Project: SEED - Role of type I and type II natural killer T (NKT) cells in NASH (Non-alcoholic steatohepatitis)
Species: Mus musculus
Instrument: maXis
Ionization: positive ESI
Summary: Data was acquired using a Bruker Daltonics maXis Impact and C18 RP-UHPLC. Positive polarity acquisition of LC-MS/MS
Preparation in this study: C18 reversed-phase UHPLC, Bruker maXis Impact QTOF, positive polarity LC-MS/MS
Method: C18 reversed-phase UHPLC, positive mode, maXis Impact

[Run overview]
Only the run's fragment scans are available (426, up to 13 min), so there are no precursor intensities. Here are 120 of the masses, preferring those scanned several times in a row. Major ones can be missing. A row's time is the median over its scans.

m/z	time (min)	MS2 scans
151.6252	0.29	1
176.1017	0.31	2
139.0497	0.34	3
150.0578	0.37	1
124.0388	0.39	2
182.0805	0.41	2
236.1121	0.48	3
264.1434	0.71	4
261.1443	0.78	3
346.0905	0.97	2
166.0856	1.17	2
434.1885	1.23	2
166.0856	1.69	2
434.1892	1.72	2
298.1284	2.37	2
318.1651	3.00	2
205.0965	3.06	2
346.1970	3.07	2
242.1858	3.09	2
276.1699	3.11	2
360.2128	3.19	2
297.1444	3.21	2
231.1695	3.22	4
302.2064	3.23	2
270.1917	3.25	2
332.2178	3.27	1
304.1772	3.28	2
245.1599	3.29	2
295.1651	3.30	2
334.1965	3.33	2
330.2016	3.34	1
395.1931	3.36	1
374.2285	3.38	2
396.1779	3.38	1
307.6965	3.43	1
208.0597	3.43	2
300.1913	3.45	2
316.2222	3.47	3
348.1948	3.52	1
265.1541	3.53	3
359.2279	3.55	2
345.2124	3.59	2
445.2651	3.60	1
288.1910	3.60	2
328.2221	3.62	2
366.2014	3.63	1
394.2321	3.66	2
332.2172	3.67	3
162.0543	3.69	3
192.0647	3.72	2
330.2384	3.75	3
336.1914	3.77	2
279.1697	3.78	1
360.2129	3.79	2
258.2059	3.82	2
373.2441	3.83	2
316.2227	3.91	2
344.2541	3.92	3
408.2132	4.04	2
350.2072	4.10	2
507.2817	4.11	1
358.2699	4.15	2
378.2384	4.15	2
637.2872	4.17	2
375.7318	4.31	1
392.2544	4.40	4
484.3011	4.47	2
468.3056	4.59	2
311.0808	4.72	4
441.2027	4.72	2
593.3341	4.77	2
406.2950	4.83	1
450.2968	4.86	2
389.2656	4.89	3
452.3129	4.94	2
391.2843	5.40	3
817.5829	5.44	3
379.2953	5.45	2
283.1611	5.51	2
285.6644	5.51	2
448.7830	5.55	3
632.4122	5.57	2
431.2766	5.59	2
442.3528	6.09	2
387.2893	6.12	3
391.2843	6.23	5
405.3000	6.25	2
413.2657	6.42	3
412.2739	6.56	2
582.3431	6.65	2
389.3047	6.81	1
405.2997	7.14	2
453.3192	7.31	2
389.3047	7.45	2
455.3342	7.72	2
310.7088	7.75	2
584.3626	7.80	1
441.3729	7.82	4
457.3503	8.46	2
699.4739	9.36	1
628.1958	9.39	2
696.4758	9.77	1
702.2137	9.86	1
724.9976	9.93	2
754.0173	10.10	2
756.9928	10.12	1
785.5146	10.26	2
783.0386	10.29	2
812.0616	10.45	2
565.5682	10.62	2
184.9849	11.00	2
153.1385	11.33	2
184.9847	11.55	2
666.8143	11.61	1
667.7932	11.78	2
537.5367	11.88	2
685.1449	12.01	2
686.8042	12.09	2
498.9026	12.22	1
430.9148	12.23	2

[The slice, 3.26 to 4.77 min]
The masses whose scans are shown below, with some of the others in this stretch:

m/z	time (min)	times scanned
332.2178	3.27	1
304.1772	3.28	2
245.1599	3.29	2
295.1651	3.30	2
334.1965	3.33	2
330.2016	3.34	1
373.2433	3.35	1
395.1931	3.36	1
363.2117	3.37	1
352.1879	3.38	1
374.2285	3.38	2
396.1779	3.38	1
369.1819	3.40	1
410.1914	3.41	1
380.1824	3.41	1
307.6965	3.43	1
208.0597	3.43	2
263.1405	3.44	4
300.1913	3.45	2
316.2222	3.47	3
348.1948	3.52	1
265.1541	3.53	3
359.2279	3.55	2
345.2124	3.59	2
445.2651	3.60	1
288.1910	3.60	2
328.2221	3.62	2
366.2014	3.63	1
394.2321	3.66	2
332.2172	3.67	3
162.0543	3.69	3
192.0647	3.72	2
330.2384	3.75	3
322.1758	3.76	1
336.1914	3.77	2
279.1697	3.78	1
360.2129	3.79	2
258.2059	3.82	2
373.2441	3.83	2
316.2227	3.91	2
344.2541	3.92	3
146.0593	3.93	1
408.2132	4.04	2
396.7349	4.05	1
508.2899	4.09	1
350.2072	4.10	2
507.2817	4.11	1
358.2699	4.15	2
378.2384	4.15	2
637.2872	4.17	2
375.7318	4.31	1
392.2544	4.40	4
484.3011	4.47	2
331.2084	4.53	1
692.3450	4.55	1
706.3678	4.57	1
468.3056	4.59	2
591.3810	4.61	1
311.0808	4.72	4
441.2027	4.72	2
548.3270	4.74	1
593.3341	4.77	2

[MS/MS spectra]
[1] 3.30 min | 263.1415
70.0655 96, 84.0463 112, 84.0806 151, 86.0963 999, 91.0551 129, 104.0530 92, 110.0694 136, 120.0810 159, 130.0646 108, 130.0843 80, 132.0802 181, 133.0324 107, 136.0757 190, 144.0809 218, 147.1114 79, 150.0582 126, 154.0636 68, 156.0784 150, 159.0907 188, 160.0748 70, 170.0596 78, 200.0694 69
[M+H]+ of C11H22N2O3S; a weak lead is H-Ile-Met-OH, CCC(C)C(N)C(=O)NC(CCSC)C(=O)O or something close to it. Likely class: Carboxylic acids and derivatives.
Peak assignments:
159.0907 C10H11N2+
150.0582 C5H12NO2S+ (C6H11NO lost)
147.1114 C6H15N2O2+ (C5H8OS lost)
144.0809 C10H10N+
136.0757 C8H10NO+
132.0802 C9H10N+
130.0646 C9H8N+
104.0530 C4H10NS+ (C7H13NO3 lost)
86.0963 C5H12N+ (C6H11NO3S lost)
84.0806 C5H10N+ (C6H13NO3S lost)
70.0655 C4H8N+ (C7H15NO3S lost)

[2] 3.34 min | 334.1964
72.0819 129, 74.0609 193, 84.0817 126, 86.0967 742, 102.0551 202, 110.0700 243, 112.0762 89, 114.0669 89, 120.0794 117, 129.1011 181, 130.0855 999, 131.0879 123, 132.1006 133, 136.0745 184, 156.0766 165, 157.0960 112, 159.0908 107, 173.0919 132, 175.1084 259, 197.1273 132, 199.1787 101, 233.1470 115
By mass alone: 112.0762 C6H10NO+, 110.0700 C5H8N3+, 102.0551 C4H8NO2+, 86.0967 C5H12N+. Possible markers: 110.0700 (histidine immonium), 86.0967 (leucine or isoleucine immonium). Formula candidates: C14H28N3O6+, score 0.18. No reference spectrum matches.

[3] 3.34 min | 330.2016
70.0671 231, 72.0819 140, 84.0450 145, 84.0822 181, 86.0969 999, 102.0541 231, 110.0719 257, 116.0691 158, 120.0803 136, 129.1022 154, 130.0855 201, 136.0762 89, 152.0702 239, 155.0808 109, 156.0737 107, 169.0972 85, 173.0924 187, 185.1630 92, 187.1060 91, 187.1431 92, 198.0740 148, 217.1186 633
Likely formula C15H27N3O5 ([M+H]+, ion C15H28N3O5+).
Peak assignments:
217.1186 C9H17N2O4+ (C6H11NO lost)
187.1431 C9H19N2O2+ (C6H9NO3 lost)
187.1060 C8H15N2O3+ (C7H13NO2 lost)
173.0924 C7H13N2O3+ (C8H15NO2 lost)
169.0972 C8H13N2O2+ (C7H15NO3 lost)
155.0808 C7H11N2O2+ (C8H17NO3 lost)
152.0702 C8H10NO2+ (C7H18N2O3 lost)
136.0762 C8H10NO+ (C7H18N2O4 lost)
130.0855 C6H12NO2+
129.1022 C6H13N2O+
102.0541 C4H8NO2+
86.0969 C5H12N+
84.0450 C4H6NO+
Structure candidates for C15H27N3O5 [M+H]+, most likely first:
0.05 Ile-Pro-Thr, CCC(C)C(N)C(=O)N1CCCC1C(=O)NC(C(=O)O)C(C)O
0.04 Ile-Thr-Pro, CCC(C)C(N)C(=O)NC(C(=O)N1CCCC1C(=O)O)C(C)O
0.04 Leu-Pro-Thr, CC(C)CC(N)C(=O)N1CCCC1C(=O)NC(C(=O)O)C(C)O
0.87 not listed

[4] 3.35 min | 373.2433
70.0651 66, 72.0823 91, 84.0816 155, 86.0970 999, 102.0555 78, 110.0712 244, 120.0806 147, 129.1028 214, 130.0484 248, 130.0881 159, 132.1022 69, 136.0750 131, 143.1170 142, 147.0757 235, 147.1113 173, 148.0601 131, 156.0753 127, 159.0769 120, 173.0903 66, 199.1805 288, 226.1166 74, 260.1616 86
Likely formula C17H32N4O5 ([M+H]+, ion C17H33N4O5+).
Peak assignments:
226.1166 C10H16N3O3+ (C7H17NO2 lost)
199.1805 C11H23N2O+ (C6H10N2O4 lost)
156.0753 C6H10N3O2+
148.0601 C5H10NO4+
147.1113 C6H15N2O2+
147.0757 C5H11N2O3+
143.1170 C7H15N2O+
136.0750 C8H10NO+
132.1022 C6H14NO2+
129.1028 C6H13N2O+
110.0712 C5H8N3+
102.0555 C4H8NO2+
86.0970 C5H12N+
70.0651 C4H8N+

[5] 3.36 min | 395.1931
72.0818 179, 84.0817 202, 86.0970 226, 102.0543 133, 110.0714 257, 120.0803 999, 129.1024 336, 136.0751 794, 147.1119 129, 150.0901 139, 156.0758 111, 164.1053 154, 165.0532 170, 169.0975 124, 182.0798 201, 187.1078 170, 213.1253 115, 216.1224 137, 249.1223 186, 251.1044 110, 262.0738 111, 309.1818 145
Tentative composition C18H27N4O6+. This ion alone may not settle the call.
Peak assignments:
262.0738 C16H10N2O2+•
249.1223 C13H17N2O3+ (C5H10N2O3 lost)
216.1224 C10H18NO4+ (C8H9N3O2 lost)
213.1253 C13H15N3+•
187.1078 C8H15N2O3+
182.0798 C9H12NO3+
169.0975 C8H13N2O2+
165.0532 C9H9O3+
164.1053 C8H12N4+•
156.0758 C6H10N3O2+
150.0901 C9H12NO+
147.1119 C6H15N2O2+
136.0751 C8H10NO+
129.1024 C6H13N2O+
110.0714 C5H8N3+
102.0543 C4H8NO2+
86.0970 C5H12N+

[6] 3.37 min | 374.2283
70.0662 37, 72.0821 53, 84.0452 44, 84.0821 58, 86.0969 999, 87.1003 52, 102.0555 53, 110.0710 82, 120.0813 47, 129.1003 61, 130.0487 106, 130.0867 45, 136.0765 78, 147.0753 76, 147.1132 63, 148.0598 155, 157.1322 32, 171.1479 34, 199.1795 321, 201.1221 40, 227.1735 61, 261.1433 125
[M+H]+ of C17H31N3O6; a weak lead is Ile-Ile-Glu, CCC(C)C(N)C(=O)NC(C(=O)NC(CCC(=O)O)C(=O)O)C(C)CC or something close to it.
Peak assignments:
261.1433 C11H21N2O5+ (C6H11NO lost)
227.1735 C12H23N2O2+ (C5H9NO4 lost)
201.1221 C9H17N2O3+ (C8H15NO3 lost)
199.1795 C11H23N2O+ (C6H9NO5 lost)
148.0598 C5H10NO4+
147.1132 C6H15N2O2+
147.0753 C5H11N2O3+
130.0867 C6H12NO2+
130.0487 C5H8NO3+
110.0710 C5H8N3+
102.0555 C4H8NO2+
86.0969 C5H12N+
Structure candidates for C17H31N3O6 [M+H]+, most likely first:
0.16 Ile-Ile-Glu, CCC(C)C(N)C(=O)NC(C(=O)NC(CCC(=O)O)C(=O)O)C(C)CC
0.10 Leu-Leu-Glu, CC(C)CC(N)C(=O)NC(CC(C)C)C(=O)NC(CCC(=O)O)C(=O)O
0.07 Ile-Leu-Glu, CCC(C)C(N)C(=O)NC(CC(C)C)C(=O)NC(CCC(=O)O)C(=O)O
0.05 Leu-Ile-Glu, CCC(C)C(NC(=O)C(N)CC(C)C)C(=O)NC(CCC(=O)O)C(=O)O
0.62 not listed

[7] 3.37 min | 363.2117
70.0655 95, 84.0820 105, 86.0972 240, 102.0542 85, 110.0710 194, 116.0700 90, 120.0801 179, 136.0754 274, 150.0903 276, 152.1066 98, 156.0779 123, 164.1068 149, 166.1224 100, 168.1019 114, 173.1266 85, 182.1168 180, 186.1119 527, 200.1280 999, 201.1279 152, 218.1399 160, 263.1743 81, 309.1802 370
Losses from the precursor: 3 H2O to 309.1802. Formula candidates: C16H31N2O7+, score 0.84. If right, neutral C16H30N2O7, [M+H]+. Under C16H31N2O7+: assigned ions: 309.1802 C16H25N2O4+, 263.1743 C15H23N2O2+, 201.1279 C14H17O+, 200.1280 C10H18NO3+, 186.1119 C9H16NO3+, 182.1168 C10H16NO2+, 168.1019 C9H14NO2+, 166.1224 C10H16NO+, 164.1068 C10H14NO+, 152.1066 C9H14NO+, 150.0903 C9H12NO+, 136.0754 C8H10NO+, 116.0700 C5H10NO2+, 102.0542 C4H8NO2+, 70.0655 C4H8N+. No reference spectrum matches.

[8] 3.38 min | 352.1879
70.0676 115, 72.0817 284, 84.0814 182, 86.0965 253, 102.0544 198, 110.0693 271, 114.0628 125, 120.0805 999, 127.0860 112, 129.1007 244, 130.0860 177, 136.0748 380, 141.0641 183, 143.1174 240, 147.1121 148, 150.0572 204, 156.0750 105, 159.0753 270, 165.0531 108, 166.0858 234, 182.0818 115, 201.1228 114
Tentative composition C17H26N3O5+.
Peak assignments:
201.1228 C9H17N2O3+ (C8H9NO2 lost)
166.0858 C9H12NO2+ (C8H14N2O3 lost)
159.0753 C6H11N2O3+ (C11H15NO2 lost)
147.1121 C6H15N2O2+
143.1174 C7H15N2O+
136.0748 C8H10NO+
130.0860 C6H12NO2+
127.0860 C6H11N2O+
102.0544 C4H8NO2+
86.0965 C5H12N+
84.0814 C5H10N+
Structure candidates for C17H25N3O5 [M+H]+, most likely first:
0.15 Gly-Leu-Tyr, CC(C)CC(NC(=O)CN)C(=O)NC(Cc1ccc(O)cc1)C(=O)O
0.04 Val-Ala-Tyr, CC(NC(=O)C(N)C(C)C)C(=O)NC(Cc1ccc(O)cc1)C(=O)O
0.81 not listed

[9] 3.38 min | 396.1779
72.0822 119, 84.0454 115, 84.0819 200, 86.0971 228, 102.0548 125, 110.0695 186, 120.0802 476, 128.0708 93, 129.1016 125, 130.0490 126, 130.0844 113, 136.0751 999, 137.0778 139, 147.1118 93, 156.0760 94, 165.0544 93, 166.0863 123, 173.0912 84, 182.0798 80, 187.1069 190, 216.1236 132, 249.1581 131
Tentative composition C18H26N3O7+.
Peak assignments:
249.1581 C14H21N2O2+ (C4H5NO5 lost)
216.1236 C10H18NO4+ (C8H8N2O3 lost)
187.1069 C8H15N2O3+
182.0798 C9H12NO3+
173.0912 C7H13N2O3+
166.0863 C9H12NO2+
165.0544 C9H9O3+
156.0760 C6H10N3O2+
147.1118 C6H15N2O2+
136.0751 C8H10NO+
130.0490 C5H8NO3+
129.1016 C6H13N2O+
128.0708 C6H10NO2+
102.0548 C4H8NO2+
86.0971 C5H12N+

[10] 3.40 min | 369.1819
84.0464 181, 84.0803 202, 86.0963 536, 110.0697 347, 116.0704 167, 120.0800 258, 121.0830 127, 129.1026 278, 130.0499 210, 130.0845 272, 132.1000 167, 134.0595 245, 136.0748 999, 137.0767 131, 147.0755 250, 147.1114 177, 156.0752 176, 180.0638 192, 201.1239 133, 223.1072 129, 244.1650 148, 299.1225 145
By mass alone: 147.1114 C6H15N2O2+, 147.0755 C5H11N2O3+, 130.0499 C5H8NO3+, 129.1026 C6H13N2O+, 116.0704 C5H10NO2+, 86.0963 C5H12N+, 84.0803 C5H10N+. Possible markers: 86.0963 (leucine or isoleucine immonium), 84.0803 (lysine or pipecolate immonium). No confident formula. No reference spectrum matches.

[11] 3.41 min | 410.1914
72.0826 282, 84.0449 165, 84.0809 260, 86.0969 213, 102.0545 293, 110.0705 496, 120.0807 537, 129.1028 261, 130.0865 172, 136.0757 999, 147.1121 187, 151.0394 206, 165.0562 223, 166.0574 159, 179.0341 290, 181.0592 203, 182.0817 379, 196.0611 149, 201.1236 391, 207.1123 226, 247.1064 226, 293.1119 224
Likely formula C19H27N3O7 ([M+H]+, ion C19H28N3O7+).
Peak assignments:
293.1119 C14H17N2O5+ (C5H11NO2 lost)
247.1064 C13H15N2O3+ (C6H13NO4 lost)
207.1123 C11H15N2O2+
201.1236 C9H17N2O3+
181.0592 C8H9N2O3+
179.0341 C9H7O4+
165.0562 C12H7N+•
151.0394 C8H7O3+
147.1121 C6H15N2O2+
136.0757 C8H10NO+
130.0865 C6H12NO2+
129.1028 C6H13N2O+
110.0705 C5H8N3+
102.0545 C4H8NO2+
86.0969 C5H12N+
84.0809 C5H10N+
84.0449 C4H6NO+
Structure candidates for C19H27N3O7 [M+H]+, most likely first:
0.10 Val-Glu-Tyr, CC(C)C(N)C(=O)NC(CCC(=O)O)C(=O)NC(Cc1ccc(O)cc1)C(=O)O
0.06 Glu-Tyr-Val, CC(C)C(NC(=O)C(Cc1ccc(O)cc1)NC(=O)C(N)CCC(=O)O)C(=O)O
0.03 Glu-Val-Tyr, CC(C)C(NC(=O)C(N)CCC(=O)O)C(=O)NC(Cc1ccc(O)cc1)C(=O)O
0.81 not listed

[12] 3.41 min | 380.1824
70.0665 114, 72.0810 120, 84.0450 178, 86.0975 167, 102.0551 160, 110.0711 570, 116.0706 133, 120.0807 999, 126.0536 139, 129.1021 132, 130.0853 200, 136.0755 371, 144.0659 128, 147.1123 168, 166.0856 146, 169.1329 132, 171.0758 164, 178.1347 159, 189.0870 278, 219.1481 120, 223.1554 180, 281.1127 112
Likely formula C18H25N3O6 ([M+H]+, ion C18H26N3O6+).
Peak assignments:
281.1127 C13H17N2O5+ (C5H9NO lost)
223.1554 C13H21NO2+•
219.1481 C13H19N2O+ (C5H7NO5 lost)
189.0870 C7H13N2O4+ (C11H13NO2 lost)
178.1347 C12H18O+•
171.0758 C7H11N2O3+
169.1329 C9H17N2O+
166.0856 C9H12NO2+
147.1123 C6H15N2O2+
144.0659 C6H10NO3+
136.0755 C8H10NO+
130.0853 C6H12NO2+
129.1021 C6H13N2O+
126.0536 C6H8NO2+
116.0706 C5H10NO2+
110.0711 C5H8N3+
102.0551 C4H8NO2+
84.0450 C4H6NO+
72.0810 C4H10N+
Structure candidates for C18H25N3O6 [M+H]+, most likely first:
0.20 Val-Phe-Asp, CC(C)C(N)C(=O)NC(Cc1ccccc1)C(=O)NC(CC(=O)O)C(=O)O
0.80 not listed

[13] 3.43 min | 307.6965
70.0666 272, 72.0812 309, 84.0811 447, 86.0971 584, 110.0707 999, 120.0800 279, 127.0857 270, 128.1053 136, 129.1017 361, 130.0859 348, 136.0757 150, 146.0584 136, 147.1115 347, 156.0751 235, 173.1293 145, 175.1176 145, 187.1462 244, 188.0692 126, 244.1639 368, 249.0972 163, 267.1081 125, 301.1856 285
By mass alone: 86.0971 C5H12N+, 84.0811 C5H10N+, 72.0812 C4H10N+. Possible markers: 86.0971 (leucine or isoleucine immonium), 84.0811 (lysine or pipecolate immonium). No confident formula. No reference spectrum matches.

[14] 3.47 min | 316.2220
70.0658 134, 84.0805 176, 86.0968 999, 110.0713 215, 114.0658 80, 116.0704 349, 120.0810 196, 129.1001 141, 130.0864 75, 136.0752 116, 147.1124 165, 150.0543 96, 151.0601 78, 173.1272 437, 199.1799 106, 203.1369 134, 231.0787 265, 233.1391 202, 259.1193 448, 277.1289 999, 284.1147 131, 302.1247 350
Tentative composition C15H30N3O4+.
Peak assignments:
233.1391 C14H19NO2+•
199.1799 C11H23N2O+ (C4H7NO3 lost)
173.1272 C8H17N2O2+ (C7H13NO2 lost)
150.0543 C8H8NO2+
147.1124 C6H15N2O2+ (C9H15NO2 lost)
136.0752 C8H10NO+
130.0864 C6H12NO2+ (C9H18N2O2 lost)
116.0704 C5H10NO2+
114.0658 C4H8N3O+
110.0713 C5H8N3+
86.0968 C5H12N+
84.0805 C5H10N+
70.0658 C4H8N+

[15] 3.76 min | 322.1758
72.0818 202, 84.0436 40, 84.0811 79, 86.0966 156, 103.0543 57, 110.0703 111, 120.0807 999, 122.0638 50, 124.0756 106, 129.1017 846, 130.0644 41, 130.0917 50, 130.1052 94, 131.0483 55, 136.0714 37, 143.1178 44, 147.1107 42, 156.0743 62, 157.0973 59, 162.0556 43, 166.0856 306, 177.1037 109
[M+H]+ of C16H23N3O4; a weak lead is Val-Gly-Phe, CC(C)C(N)C(=O)NCC(=O)NC(Cc1ccccc1)C(=O)O or something close to it. Likely class: Polypeptides.
Peak assignments:
166.0856 C9H12NO2+ (C7H12N2O2 lost)
157.0973 C7H13N2O2+ (C9H11NO2 lost)
143.1178 C7H15N2O+ (C9H9NO3 lost)
131.0483 C9H7O+ (C7H17N3O3 lost)
130.0644 C9H8N+ (C7H16N2O4 lost)
129.1017 C6H13N2O+ (C10H11NO3 lost)
124.0756 C7H10NO+ (C9H14N2O3 lost)
110.0703 C5H8N3+
103.0543 C8H7+
86.0966 C5H12N+
84.0811 C5H10N+
84.0436 C4H6NO+

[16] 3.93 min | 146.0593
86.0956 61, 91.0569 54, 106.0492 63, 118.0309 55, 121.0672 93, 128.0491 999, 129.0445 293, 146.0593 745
Tentative composition C9H8NO+. Possibly formed in the source.
Peak assignments:
146.0593 precursor
128.0491 C9H6N+ (H2O lost)

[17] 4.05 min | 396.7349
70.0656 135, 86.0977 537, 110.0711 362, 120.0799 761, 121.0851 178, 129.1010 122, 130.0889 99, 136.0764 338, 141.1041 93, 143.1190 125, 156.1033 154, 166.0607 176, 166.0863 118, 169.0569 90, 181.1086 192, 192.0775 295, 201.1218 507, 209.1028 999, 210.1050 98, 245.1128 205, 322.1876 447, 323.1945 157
By mass alone: 70.0656 C4H8N+. No confident formula. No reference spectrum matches.

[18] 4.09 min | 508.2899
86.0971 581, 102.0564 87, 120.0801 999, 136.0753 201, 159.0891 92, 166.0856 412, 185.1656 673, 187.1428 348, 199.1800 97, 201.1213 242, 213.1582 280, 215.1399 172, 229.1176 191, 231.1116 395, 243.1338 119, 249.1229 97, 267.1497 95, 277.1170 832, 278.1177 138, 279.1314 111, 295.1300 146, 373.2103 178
By mass alone: 136.0753 C8H10NO+. Possible markers: 136.0753 (tyrosine immonium). No confident formula. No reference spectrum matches.

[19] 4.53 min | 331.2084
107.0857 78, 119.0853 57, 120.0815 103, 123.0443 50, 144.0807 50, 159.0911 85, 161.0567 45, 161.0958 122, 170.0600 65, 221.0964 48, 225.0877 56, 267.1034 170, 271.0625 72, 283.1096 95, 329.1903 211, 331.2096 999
By mass alone: 123.0443 C7H7O2+, 119.0853 C9H11+, 107.0857 C8H11+. No confident formula. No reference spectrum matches.

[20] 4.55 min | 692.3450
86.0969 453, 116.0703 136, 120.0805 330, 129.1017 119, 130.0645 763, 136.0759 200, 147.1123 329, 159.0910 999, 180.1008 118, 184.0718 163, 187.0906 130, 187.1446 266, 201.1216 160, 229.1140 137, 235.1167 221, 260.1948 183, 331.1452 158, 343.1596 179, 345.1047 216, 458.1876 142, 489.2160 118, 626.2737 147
By mass alone: 159.0910 C10H11N2+, 147.1123 C6H15N2O2+, 136.0759 C8H10NO+, 130.0645 C9H8N+, 116.0703 C5H10NO2+, 86.0969 C5H12N+. Possible markers: 159.0910 (tryptophan immonium), 136.0759 (tyrosine immonium), 130.0645 (indole methylene). No confident formula. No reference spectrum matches.

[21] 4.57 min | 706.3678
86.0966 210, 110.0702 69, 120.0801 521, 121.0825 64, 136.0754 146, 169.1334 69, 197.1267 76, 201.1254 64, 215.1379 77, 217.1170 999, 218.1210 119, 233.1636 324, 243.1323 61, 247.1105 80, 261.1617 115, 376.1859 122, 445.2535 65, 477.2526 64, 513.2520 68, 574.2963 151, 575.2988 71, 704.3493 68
By mass alone: 169.1334 C9H17N2O+, 136.0754 C8H10NO+, 110.0702 C5H8N3+, 86.0966 C5H12N+. Possible markers: 86.0966 (leucine or isoleucine immonium). No confident formula. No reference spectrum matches.

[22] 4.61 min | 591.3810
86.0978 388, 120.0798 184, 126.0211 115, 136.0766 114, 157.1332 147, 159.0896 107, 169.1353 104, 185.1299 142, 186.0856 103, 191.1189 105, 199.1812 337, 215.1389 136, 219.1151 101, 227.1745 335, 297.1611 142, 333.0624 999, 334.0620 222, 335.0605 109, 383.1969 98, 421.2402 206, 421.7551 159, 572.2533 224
By mass alone: 157.1332 C8H17N2O+. No confident formula. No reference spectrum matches.

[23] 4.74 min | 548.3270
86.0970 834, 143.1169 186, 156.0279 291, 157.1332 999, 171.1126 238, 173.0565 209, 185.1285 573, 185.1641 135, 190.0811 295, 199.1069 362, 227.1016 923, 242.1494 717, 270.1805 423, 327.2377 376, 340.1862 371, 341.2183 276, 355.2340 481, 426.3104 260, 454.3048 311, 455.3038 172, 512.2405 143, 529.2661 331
By mass alone: 157.1332 C8H17N2O+, 86.0970 C5H12N+. Possible markers: 86.0970 (leucine or isoleucine immonium). No confident formula. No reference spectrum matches.

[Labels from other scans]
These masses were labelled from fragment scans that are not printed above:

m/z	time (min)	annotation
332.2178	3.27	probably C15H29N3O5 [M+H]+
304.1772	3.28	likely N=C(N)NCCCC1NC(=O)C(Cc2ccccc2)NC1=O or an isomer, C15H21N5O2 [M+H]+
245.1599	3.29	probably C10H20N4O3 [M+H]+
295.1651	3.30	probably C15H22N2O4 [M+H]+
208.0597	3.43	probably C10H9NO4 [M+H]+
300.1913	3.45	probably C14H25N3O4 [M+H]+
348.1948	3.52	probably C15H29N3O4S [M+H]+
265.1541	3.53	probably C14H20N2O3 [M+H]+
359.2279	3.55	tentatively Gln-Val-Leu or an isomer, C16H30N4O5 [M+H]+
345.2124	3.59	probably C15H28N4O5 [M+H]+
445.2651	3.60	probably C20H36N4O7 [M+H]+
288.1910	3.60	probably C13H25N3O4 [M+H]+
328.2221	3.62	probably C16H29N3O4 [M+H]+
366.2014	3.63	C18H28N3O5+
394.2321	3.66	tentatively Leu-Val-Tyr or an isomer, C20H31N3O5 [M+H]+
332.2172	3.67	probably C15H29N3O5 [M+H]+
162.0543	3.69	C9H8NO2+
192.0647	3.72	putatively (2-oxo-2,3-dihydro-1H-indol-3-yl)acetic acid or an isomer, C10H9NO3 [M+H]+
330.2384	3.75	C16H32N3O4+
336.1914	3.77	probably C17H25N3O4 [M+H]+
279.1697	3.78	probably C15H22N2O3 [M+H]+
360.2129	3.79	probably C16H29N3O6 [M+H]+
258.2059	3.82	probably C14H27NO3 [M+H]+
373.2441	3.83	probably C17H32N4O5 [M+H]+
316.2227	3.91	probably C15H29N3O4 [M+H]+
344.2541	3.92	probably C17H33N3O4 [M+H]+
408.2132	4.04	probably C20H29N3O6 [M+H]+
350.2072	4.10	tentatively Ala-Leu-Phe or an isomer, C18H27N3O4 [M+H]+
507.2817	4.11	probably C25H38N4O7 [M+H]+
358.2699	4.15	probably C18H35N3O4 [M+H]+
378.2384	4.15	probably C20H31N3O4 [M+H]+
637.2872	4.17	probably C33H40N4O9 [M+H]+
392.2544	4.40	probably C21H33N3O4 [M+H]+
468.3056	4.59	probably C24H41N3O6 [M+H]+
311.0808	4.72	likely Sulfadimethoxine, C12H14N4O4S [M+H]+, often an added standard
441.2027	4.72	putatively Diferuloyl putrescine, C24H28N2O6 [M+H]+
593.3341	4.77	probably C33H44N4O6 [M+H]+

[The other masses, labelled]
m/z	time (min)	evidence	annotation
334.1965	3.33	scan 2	unknown
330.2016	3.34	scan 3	probably C15H27N3O5 [M+H]+
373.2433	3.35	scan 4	probably C17H32N4O5 [M+H]+
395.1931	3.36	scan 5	tentatively C18H27N4O6+
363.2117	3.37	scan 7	unknown
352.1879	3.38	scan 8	tentatively C17H26N3O5+
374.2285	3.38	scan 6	tentatively Ile-Ile-Glu or an isomer, C17H31N3O6 [M+H]+
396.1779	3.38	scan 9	tentatively C18H26N3O7+
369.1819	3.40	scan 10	unknown
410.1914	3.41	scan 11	probably C19H27N3O7 [M+H]+
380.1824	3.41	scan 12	probably C18H25N3O6 [M+H]+
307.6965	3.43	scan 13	unknown
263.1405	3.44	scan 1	tentatively H-Ile-Met-OH or an isomer, C11H22N2O3S [M+H]+
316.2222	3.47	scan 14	tentatively C15H30N3O4+
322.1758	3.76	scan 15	tentatively Val-Gly-Phe or an isomer, C16H23N3O4 [M+H]+
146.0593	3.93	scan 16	tentatively C9H8NO+
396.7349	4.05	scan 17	unknown
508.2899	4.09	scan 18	unknown
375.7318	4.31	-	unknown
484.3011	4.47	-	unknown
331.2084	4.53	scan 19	unknown
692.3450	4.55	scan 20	unknown
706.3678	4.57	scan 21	unknown
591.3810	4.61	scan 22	unknown
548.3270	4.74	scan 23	unknown